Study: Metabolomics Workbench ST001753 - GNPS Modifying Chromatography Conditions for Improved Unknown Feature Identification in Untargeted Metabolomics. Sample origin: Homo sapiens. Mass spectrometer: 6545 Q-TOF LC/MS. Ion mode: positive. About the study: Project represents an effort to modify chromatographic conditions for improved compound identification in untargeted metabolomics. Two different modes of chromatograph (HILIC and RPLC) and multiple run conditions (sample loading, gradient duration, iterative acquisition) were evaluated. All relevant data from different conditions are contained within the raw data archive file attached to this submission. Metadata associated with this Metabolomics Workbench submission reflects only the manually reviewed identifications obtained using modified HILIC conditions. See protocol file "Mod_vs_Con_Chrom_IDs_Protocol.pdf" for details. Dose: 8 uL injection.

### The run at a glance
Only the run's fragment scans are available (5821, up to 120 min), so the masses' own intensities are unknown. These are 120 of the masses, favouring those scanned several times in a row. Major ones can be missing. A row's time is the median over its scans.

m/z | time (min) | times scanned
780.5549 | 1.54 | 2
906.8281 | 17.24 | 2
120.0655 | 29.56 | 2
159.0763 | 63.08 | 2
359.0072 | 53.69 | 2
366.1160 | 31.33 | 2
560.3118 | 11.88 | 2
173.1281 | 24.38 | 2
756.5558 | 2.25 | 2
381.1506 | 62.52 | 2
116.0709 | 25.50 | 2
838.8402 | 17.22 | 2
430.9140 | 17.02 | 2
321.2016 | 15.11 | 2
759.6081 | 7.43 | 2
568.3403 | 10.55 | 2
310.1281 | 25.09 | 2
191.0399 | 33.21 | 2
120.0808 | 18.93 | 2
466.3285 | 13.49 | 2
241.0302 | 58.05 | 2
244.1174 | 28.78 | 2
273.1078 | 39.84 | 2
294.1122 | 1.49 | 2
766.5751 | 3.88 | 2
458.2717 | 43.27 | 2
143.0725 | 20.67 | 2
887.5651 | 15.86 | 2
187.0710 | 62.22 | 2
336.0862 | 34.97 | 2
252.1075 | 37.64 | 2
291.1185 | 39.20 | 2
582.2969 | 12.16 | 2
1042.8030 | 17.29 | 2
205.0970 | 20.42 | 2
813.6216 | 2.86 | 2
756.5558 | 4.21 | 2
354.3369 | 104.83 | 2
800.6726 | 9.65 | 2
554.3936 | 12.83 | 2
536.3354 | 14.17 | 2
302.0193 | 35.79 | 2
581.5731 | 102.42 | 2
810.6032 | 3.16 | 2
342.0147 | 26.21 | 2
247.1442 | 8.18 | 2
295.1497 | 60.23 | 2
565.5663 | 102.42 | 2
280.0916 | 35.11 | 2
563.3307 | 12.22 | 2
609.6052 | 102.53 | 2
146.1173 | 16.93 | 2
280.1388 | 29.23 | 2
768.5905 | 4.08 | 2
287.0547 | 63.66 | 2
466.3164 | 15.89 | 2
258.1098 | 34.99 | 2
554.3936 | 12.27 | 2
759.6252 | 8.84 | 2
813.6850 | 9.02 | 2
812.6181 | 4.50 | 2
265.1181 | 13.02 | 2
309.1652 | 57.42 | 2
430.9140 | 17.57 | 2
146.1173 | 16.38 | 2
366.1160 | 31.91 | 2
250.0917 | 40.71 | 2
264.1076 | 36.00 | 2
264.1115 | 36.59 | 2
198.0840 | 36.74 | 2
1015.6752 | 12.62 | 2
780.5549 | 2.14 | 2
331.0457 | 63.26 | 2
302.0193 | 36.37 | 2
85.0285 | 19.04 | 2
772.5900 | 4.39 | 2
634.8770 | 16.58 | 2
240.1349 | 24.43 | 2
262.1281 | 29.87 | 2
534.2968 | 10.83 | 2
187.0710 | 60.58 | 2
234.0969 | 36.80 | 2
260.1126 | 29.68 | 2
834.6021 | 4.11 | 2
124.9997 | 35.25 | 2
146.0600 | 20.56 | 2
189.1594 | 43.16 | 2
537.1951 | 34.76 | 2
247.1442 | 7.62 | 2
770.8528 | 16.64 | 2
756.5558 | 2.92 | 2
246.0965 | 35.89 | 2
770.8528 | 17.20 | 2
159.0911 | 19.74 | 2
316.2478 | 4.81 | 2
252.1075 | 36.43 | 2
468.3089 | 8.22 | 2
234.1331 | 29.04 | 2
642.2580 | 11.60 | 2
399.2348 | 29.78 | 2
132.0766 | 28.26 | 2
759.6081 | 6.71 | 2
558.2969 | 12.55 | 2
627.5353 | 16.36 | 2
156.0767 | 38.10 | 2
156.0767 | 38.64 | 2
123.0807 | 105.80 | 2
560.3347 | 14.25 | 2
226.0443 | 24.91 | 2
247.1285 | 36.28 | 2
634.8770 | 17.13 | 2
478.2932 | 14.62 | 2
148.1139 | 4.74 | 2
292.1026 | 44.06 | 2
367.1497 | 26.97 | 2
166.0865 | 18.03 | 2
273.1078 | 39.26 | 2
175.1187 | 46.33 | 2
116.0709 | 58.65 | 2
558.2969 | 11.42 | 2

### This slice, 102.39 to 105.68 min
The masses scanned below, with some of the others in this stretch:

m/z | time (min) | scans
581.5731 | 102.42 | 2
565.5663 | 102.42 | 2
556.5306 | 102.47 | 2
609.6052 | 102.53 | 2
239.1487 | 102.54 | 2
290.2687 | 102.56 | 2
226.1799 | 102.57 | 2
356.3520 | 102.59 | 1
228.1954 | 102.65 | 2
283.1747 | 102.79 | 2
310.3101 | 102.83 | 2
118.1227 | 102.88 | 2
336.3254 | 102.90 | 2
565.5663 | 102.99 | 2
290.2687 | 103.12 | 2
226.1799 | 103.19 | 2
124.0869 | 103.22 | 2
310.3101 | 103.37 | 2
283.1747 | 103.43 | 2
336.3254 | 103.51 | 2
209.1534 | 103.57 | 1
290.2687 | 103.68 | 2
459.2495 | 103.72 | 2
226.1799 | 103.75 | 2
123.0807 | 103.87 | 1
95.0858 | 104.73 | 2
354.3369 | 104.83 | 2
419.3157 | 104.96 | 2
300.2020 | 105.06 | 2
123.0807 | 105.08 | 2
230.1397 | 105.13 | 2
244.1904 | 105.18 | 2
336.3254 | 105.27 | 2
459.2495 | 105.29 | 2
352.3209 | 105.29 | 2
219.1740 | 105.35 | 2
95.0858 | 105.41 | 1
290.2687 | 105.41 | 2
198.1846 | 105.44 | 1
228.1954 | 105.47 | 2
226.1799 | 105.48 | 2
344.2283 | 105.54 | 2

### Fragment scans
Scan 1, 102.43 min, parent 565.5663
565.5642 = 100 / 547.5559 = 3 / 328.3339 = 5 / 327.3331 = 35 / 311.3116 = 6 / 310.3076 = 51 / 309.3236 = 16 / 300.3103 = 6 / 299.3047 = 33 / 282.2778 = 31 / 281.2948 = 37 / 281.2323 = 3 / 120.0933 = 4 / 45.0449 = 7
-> Assigned product ions: 547.5559 C36H71N2O+, 299.3047 C18H39N2O+, 282.2778 C18H36NO+, 281.2948 C18H37N2+. The ion is C36H73N2O2+.

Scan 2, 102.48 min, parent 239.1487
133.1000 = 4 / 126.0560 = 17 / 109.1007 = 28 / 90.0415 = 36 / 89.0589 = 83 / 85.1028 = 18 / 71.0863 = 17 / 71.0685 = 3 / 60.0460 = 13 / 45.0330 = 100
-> [M+H]+ of C10H22O6, probably pentaethylene glycol, OCCOCCOCCOCCOCCO. Estimated probability 0.77. Likely class: Organooxygen compounds.
Structure candidates for C10H22O6 [M+H]+, most likely first: 77% pentaethylene glycol, OCCOCCOCCOCCOCCO; 23% something else

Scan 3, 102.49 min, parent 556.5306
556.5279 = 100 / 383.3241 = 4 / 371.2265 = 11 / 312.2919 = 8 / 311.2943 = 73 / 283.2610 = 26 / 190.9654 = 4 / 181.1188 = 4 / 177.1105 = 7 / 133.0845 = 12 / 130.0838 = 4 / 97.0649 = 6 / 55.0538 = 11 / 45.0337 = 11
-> Tentative composition C34H70NO4+. This scan alone may not settle the call. Estimated probability 0.70.

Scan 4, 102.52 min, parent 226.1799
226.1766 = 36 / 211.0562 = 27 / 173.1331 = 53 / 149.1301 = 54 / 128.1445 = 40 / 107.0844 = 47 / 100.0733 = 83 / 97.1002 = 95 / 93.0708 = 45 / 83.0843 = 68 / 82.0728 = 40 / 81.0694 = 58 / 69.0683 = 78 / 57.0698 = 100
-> The ion is C13H24NO2+.

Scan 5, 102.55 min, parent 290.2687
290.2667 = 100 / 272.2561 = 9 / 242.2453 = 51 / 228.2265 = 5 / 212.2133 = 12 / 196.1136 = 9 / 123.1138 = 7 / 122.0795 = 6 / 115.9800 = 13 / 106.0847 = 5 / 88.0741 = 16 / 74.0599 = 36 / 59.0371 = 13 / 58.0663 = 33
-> The ion is C16H36NO3+. This scan alone may not settle the call.

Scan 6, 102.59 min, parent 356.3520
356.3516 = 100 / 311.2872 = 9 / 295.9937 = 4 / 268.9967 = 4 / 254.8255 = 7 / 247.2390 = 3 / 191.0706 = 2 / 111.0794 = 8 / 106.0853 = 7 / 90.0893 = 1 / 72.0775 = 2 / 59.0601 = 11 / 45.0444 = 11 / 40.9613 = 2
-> The ion is C22H46NO2+. This scan alone may not settle the call.

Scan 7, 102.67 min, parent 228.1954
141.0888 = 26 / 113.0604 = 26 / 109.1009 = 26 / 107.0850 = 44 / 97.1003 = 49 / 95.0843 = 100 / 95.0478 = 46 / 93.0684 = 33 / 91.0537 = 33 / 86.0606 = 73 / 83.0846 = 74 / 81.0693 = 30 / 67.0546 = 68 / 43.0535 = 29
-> Likely formula C13H25NO2 ([M+H]+, ion C13H26NO2+). Estimated probability 0.71.

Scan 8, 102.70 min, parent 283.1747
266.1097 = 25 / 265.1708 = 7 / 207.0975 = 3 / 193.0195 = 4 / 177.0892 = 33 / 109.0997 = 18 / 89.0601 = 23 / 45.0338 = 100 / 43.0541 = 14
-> Likely formula C12H26O7 ([M+H]+, ion C12H27O7+). This scan alone may not settle the call. Estimated probability 0.81.
Structure candidates for C12H26O7 [M+H]+, most likely first: 31% Hexaethylene glycol, OCCOCCOCCOCCOCCOCCO; 69% something else

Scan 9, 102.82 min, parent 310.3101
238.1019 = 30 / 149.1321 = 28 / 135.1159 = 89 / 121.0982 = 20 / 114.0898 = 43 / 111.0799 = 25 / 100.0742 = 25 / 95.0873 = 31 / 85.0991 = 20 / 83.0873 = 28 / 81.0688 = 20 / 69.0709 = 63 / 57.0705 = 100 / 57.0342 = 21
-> Assigned product ions: 149.1321 C11H17+, 135.1159 C10H15+, 111.0799 C7H11O+, 57.0705 C4H9+. The ion is C20H40NO+.

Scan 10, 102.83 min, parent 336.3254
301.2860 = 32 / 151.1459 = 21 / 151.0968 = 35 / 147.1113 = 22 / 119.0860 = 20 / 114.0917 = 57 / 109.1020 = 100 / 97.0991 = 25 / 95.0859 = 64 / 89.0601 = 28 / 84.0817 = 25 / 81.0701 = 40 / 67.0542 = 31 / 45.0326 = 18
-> Tentatively the lipid FA 22:2 amide (C22H41NO, [M+H]+). Estimated probability 0.54.

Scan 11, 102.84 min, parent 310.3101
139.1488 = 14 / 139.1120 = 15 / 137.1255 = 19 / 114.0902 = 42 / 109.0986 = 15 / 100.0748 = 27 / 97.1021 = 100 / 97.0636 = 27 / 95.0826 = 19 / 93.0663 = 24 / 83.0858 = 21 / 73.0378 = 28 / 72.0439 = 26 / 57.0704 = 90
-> Fragment formulas: 114.0902 C6H12NO+, 100.0748 C5H10NO+, 97.1021 C7H13+, 83.0858 C6H11+, 72.0439 C3H6NO+, 57.0704 C4H9+. Tentatively the lipid FA 20:1 amide (C20H39NO, [M+H]+). Estimated probability 0.58.

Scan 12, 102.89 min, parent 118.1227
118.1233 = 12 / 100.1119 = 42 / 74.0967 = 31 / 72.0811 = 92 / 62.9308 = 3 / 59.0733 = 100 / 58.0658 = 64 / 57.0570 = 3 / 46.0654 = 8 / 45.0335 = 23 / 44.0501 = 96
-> Losses from the precursor: H2O to 100.1119, C2H6O to 72.0811. [M+H]+ of C6H15NO, probably N,N-Diethylethanolamine, CCN(CC)CCO. Estimated probability 0.80. Likely class: Organonitrogen compounds.
Structure candidates for C6H15NO [M+H]+, most likely first: 80% N,N-Diethylethanolamine, CCN(CC)CCO; 20% something else

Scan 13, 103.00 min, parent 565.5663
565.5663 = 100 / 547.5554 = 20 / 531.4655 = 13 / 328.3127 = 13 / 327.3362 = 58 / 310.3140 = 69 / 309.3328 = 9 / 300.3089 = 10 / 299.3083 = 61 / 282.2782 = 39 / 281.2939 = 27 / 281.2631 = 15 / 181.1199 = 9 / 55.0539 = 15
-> Losses from the precursor: H2O to 547.5554. Tentative composition C36H73N2O2+.

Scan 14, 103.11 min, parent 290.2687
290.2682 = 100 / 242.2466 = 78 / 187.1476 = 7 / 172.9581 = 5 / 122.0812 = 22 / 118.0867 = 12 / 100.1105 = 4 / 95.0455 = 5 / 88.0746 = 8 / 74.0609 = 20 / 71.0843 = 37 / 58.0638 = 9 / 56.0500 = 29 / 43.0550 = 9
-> [M+H]+ of C16H35NO3; a weak lead is N,N-bis(2-hydroxyethyl)dodecan-1-amine oxide, CCCCCCCCCCCC[N+]([O-])(CCO)CCO or something close to it. Estimated probability 0.50. Likely class: Organonitrogen compounds.
Structure candidates for C16H35NO3 [M+H]+, most likely first: 29% N,N-bis(2-hydroxyethyl)dodecan-1-amine oxide, CCCCCCCCCCCC[N+]([O-])(CCO)CCO; 71% something else

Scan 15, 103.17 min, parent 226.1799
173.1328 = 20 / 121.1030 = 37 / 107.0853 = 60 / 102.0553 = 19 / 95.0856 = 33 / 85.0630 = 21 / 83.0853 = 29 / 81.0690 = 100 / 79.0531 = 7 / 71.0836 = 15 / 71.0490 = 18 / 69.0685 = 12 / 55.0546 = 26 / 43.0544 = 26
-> Likely formula C13H23NO2 ([M+H]+, ion C13H24NO2+). Estimated probability 0.79.

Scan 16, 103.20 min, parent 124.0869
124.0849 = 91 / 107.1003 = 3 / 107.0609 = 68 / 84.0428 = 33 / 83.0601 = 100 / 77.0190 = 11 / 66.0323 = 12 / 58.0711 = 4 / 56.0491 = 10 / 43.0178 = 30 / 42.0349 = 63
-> Losses from the precursor: NH3 to 107.0609. By mass alone: 83.0601 C4H7N2+, 56.0491 C3H6N+.

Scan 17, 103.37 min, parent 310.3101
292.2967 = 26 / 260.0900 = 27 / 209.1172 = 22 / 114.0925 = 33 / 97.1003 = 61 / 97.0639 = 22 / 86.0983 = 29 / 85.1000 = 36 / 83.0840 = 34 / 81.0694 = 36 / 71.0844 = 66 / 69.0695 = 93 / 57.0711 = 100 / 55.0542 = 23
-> Peaks explained: 71.0844 C5H11+, 69.0695 C5H9+. The ion is C20H40NO+. Estimated probability 0.99.

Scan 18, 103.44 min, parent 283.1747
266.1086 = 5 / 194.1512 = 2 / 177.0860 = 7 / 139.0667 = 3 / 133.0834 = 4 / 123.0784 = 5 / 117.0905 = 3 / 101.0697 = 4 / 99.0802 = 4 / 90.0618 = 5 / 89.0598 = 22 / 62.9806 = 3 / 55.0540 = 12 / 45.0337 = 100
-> [M+H]+ of C12H26O7, probably Hexaethylene glycol, OCCOCCOCCOCCOCCOCCO. This scan alone may not settle the call. Estimated probability 0.81.
Structure candidates for C12H26O7 [M+H]+, most likely first: 81% Hexaethylene glycol, OCCOCCOCCOCCOCCOCCO; 19% something else

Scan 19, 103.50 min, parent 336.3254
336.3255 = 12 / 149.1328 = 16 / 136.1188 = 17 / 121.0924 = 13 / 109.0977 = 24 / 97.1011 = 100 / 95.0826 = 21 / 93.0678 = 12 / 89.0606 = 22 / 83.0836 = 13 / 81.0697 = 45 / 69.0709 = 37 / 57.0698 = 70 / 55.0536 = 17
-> Tentative composition C22H42NO+. Estimated probability 0.57.

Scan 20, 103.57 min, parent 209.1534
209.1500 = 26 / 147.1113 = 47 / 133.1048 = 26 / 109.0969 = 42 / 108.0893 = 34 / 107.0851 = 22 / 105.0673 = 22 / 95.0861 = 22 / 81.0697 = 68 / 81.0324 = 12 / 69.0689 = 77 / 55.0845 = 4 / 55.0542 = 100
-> Likely formula C13H20O2 ([M+H]+, ion C13H21O2+). Estimated probability 0.88.
Structure candidates for C13H20O2 [M+H]+, most likely first: 36% CC(=O)C=CC12OC1(C)CCCC2(C)C; 9% 1-(4,4,7a-trimethyl-2,7-dihydro-1-benzofuran-2-yl)ethanol, CC(O)C1C=C2C(C)(C)C=CCC2(C)O1; 8% 1-(4,4,7a-trimethyl-2,5-dihydro-1-benzofuran-2-yl)ethanol, CC(O)C1C=C2C(C)(C)CC=CC2(C)O1; 47% something else

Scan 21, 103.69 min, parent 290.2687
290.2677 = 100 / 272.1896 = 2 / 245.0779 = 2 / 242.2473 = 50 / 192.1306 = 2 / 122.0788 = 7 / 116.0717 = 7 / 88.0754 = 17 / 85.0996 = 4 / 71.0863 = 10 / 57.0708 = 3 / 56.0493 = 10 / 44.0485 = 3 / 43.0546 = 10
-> Tentative composition C16H36NO3+. Estimated probability 0.80.

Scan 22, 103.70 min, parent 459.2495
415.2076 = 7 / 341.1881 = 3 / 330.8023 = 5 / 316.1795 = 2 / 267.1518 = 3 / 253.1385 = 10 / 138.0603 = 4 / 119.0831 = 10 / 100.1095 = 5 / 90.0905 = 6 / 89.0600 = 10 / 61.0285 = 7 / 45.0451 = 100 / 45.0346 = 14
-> By mass alone: 90.0905 C4H12NO+, 89.0600 C4H9O2+, 61.0285 C2H5O2+.

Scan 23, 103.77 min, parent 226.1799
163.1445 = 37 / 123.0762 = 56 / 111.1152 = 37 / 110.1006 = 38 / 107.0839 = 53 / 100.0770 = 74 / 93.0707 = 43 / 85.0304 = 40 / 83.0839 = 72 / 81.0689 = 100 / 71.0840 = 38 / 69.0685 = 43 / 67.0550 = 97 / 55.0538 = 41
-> The ion is C13H24NO2+. This scan alone may not settle the call.

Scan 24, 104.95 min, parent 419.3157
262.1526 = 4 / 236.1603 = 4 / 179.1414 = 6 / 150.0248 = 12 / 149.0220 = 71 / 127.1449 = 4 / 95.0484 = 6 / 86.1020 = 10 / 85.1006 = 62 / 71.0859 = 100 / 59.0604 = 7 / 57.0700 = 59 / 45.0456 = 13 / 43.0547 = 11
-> [M+H]+ of C26H42O4; a weak lead is Diisononyl phthalate, CC(C)CCCCCCOC(=O)c1ccccc1C(=O)OCCCCCCC(C)C or something close to it. This scan alone may not settle the call. Estimated probability 0.64.

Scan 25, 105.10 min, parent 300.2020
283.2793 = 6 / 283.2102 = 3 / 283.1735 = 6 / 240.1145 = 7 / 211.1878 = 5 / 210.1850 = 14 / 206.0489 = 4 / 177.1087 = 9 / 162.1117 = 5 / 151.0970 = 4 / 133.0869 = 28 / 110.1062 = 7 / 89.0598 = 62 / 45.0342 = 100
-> Peaks explained: 283.1735 C12H27O7+, 162.1117 C7H16NO3+, 89.0598 C4H9O2+, 45.0342 C2H5O+. [M+NH4]+ of C12H26O7, probably Hexaethylene glycol, OCCOCCOCCOCCOCCOCCO. Estimated probability 0.89.
Structure candidates for C12H26O7 [M+NH4]+, most likely first: 89% Hexaethylene glycol, OCCOCCOCCOCCOCCOCCO; 11% something else

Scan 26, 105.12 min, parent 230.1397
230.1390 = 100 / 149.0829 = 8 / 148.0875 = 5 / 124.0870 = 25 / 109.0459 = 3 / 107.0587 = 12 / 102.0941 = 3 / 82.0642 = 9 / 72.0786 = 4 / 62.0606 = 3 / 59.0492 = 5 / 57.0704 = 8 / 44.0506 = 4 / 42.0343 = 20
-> Peaks explained: 124.0870 C6H10N3+, 82.0642 C5H8N+, 42.0343 C2H4N+. Tentative composition C12H16N5+. Estimated probability 0.80. Likely class: Diazines.

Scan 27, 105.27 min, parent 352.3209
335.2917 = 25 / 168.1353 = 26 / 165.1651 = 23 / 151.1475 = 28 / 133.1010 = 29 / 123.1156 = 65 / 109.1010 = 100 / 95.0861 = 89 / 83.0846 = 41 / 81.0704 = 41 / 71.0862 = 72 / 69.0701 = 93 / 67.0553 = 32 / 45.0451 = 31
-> Tentative composition C22H42NO2+. Estimated probability 0.84.

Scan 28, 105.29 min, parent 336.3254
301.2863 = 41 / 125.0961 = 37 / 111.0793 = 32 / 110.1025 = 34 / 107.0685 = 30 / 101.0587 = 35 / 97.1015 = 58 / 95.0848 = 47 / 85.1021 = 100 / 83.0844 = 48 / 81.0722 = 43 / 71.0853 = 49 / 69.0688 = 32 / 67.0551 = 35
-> Losses from the precursor: H2O + NH3 to 301.2863. Assigned product ions: 97.1015 C7H13+, 85.1021 C6H13+. Tentative composition C22H42NO+. Estimated probability 0.83.

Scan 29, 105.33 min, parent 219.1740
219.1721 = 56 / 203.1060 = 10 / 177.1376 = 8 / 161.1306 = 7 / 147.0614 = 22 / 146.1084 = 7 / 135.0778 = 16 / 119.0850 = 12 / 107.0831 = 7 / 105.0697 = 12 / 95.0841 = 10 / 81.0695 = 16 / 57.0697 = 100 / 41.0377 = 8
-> By mass alone: 119.0850 C9H11+, 105.0697 C8H9+, 81.0695 C6H9+, 57.0697 C4H9+, 41.0377 C3H5+. Candidate ion formulas, none certain: C15H23O+, score 0.43.

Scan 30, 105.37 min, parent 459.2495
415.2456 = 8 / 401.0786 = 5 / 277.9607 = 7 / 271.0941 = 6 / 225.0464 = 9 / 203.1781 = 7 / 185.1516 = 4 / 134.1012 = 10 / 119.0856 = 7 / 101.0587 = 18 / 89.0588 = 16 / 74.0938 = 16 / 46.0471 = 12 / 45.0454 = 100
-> By mass alone: 119.0856 C9H11+, 89.0588 C4H9O2+. Often a marker: 89.0588 (polyethylene glycol unit); isomers are possible.

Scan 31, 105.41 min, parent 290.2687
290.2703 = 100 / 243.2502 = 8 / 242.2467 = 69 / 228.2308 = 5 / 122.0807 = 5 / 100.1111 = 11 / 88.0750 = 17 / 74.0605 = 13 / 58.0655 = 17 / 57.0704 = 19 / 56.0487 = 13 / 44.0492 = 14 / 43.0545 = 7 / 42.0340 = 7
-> Assigned ions: 242.2467 C15H32NO+, 58.0655 C3H8N+, 57.0704 C4H9+. [M+H]+ of C16H35NO3; a weak lead is N,N-bis(2-hydroxyethyl)dodecan-1-amine oxide, CCCCCCCCCCCC[N+]([O-])(CCO)CCO or something close to it. Estimated probability 0.50.
Structure candidates for C16H35NO3 [M+H]+, most likely first: 29% N,N-bis(2-hydroxyethyl)dodecan-1-amine oxide, CCCCCCCCCCCC[N+]([O-])(CCO)CCO; 71% something else

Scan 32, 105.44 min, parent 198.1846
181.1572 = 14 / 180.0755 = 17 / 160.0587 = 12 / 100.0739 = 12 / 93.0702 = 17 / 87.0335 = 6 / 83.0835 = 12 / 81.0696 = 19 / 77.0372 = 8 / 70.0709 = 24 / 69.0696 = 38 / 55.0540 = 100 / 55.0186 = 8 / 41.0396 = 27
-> Losses from the precursor: NH3 to 181.1572. The ion is C12H24NO+. This scan alone may not settle the call. Estimated probability 0.91.

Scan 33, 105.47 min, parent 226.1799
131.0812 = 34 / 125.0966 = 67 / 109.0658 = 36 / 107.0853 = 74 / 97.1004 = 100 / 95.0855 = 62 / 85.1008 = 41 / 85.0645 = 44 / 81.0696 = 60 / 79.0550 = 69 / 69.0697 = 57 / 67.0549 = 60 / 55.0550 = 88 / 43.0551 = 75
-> Peaks explained: 107.0853 C8H11+, 97.1004 C7H13+, 55.0550 C4H7+, 43.0551 C3H7+. Tentative composition C13H24NO2+. Estimated probability 0.86.

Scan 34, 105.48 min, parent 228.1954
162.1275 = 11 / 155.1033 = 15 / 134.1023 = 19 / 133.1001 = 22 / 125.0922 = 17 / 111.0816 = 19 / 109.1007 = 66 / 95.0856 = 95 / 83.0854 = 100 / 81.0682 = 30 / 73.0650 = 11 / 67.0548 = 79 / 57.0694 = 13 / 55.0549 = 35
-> Likely formula C13H25NO2 ([M+H]+, ion C13H26NO2+). Estimated probability 0.78. Likely class: Fatty Acyls.

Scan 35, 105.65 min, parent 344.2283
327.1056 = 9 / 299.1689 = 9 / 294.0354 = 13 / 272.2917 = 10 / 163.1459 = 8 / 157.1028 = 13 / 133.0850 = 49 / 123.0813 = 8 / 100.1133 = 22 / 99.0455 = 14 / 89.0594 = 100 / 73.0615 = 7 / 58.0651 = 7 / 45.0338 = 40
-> Fragment formulas: 299.1689 C12H27O8+, 133.0850 C6H13O3+, 123.0813 C8H11O+, 89.0594 C4H9O2+, 45.0338 C2H5O+. Tentatively heptaethylene glycol, OCCOCCOCCOCCOCCOCCOCCO (C14H30O8, [M+NH4]+). Estimated probability 0.58. Likely class: Organooxygen compounds.
Structure candidates for C14H30O8 [M+NH4]+, most likely first: 58% heptaethylene glycol, OCCOCCOCCOCCOCCOCCOCCO; 42% something else

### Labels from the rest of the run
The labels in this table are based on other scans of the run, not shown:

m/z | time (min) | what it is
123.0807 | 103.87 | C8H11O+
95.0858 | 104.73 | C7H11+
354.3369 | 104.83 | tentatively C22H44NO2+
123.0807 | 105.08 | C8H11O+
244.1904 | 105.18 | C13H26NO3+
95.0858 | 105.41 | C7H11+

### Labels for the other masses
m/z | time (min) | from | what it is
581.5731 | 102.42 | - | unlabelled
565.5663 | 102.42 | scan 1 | probably C36H73N2O2+
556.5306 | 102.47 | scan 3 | tentatively C34H70NO4+
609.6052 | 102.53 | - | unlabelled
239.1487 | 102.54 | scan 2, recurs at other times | likely pentaethylene glycol, C10H22O6 [M+H]+, usually a lab contaminant (perhaps background, or a peak's tail)
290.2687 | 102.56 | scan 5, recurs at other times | probably C16H36NO3+ (perhaps background, or a peak's tail)
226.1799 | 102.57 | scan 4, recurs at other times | probably C13H24NO2+ (perhaps background, or a peak's tail)
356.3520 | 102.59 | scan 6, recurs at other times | probably C22H46NO2+ (perhaps background, or a peak's tail)
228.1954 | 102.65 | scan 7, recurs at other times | probably C13H25NO2 [M+H]+ (perhaps background, or a peak's tail)
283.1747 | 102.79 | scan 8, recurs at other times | probably C12H26O7 [M+H]+ (perhaps background, or a peak's tail)
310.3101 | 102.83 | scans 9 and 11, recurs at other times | tentatively FA 20:1 amide, C20H39NO [M+H]+ (perhaps background, or a peak's tail)
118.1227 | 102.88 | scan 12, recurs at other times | likely N,N-Diethylethanolamine, C6H15NO [M+H]+, usually a lab contaminant (perhaps background, or a peak's tail)
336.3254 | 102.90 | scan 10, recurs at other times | tentatively FA 22:2 amide, C22H41NO [M+H]+, usually a lab contaminant (perhaps background, or a peak's tail)
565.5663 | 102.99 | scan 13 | tentatively C36H73N2O2+
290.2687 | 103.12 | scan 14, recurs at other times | tentatively N,N-bis(2-hydroxyethyl)dodecan-1-amine oxide or an isomer, C16H35NO3 [M+H]+, usually a lab contaminant (perhaps background, or a peak's tail)
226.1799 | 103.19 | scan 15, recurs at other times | probably C13H23NO2 [M+H]+ (perhaps background, or a peak's tail)
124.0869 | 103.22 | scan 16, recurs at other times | unlabelled (perhaps background, or a peak's tail)
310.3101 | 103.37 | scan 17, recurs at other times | C20H40NO+ (perhaps background, or a peak's tail)
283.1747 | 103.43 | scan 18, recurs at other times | likely Hexaethylene glycol, C12H26O7 [M+H]+, usually a lab contaminant (perhaps background, or a peak's tail)
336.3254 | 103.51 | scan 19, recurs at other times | tentatively C22H42NO+ (perhaps background, or a peak's tail)
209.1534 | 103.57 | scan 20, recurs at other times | probably C13H20O2 [M+H]+ (perhaps background, or a peak's tail)
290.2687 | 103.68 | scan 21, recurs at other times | tentatively C16H36NO3+ (perhaps background, or a peak's tail)
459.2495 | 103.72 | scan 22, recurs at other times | unlabelled (perhaps background, or a peak's tail)
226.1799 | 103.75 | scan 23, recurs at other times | probably C13H24NO2+ (perhaps background, or a peak's tail)
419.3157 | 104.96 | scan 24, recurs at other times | tentatively Diisononyl phthalate or an isomer, C26H42O4 [M+H]+, usually a lab contaminant (perhaps background, or a peak's tail)
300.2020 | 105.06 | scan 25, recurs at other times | likely Hexaethylene glycol, C12H26O7 [M+NH4]+, usually a lab contaminant (perhaps background, or a peak's tail)
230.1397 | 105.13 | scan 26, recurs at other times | tentatively C12H16N5+ (perhaps background, or a peak's tail)
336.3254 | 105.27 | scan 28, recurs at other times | tentatively C22H42NO+ (perhaps background, or a peak's tail)
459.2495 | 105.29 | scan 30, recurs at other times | unlabelled (perhaps background, or a peak's tail)
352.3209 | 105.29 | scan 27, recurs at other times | tentatively C22H42NO2+ (perhaps background, or a peak's tail)
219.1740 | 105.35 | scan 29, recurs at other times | unlabelled (perhaps background, or a peak's tail)
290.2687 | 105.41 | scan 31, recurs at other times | tentatively N,N-bis(2-hydroxyethyl)dodecan-1-amine oxide or an isomer, C16H35NO3 [M+H]+, usually a lab contaminant (perhaps background, or a peak's tail)
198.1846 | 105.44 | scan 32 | probably C12H24NO+
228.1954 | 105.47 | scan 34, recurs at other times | probably C13H25NO2 [M+H]+ (perhaps background, or a peak's tail)
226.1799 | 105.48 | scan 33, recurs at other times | tentatively C13H24NO2+ (perhaps background, or a peak's tail)
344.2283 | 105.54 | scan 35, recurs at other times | tentatively heptaethylene glycol, C14H30O8 [M+NH4]+, usually a lab contaminant (perhaps background, or a peak's tail)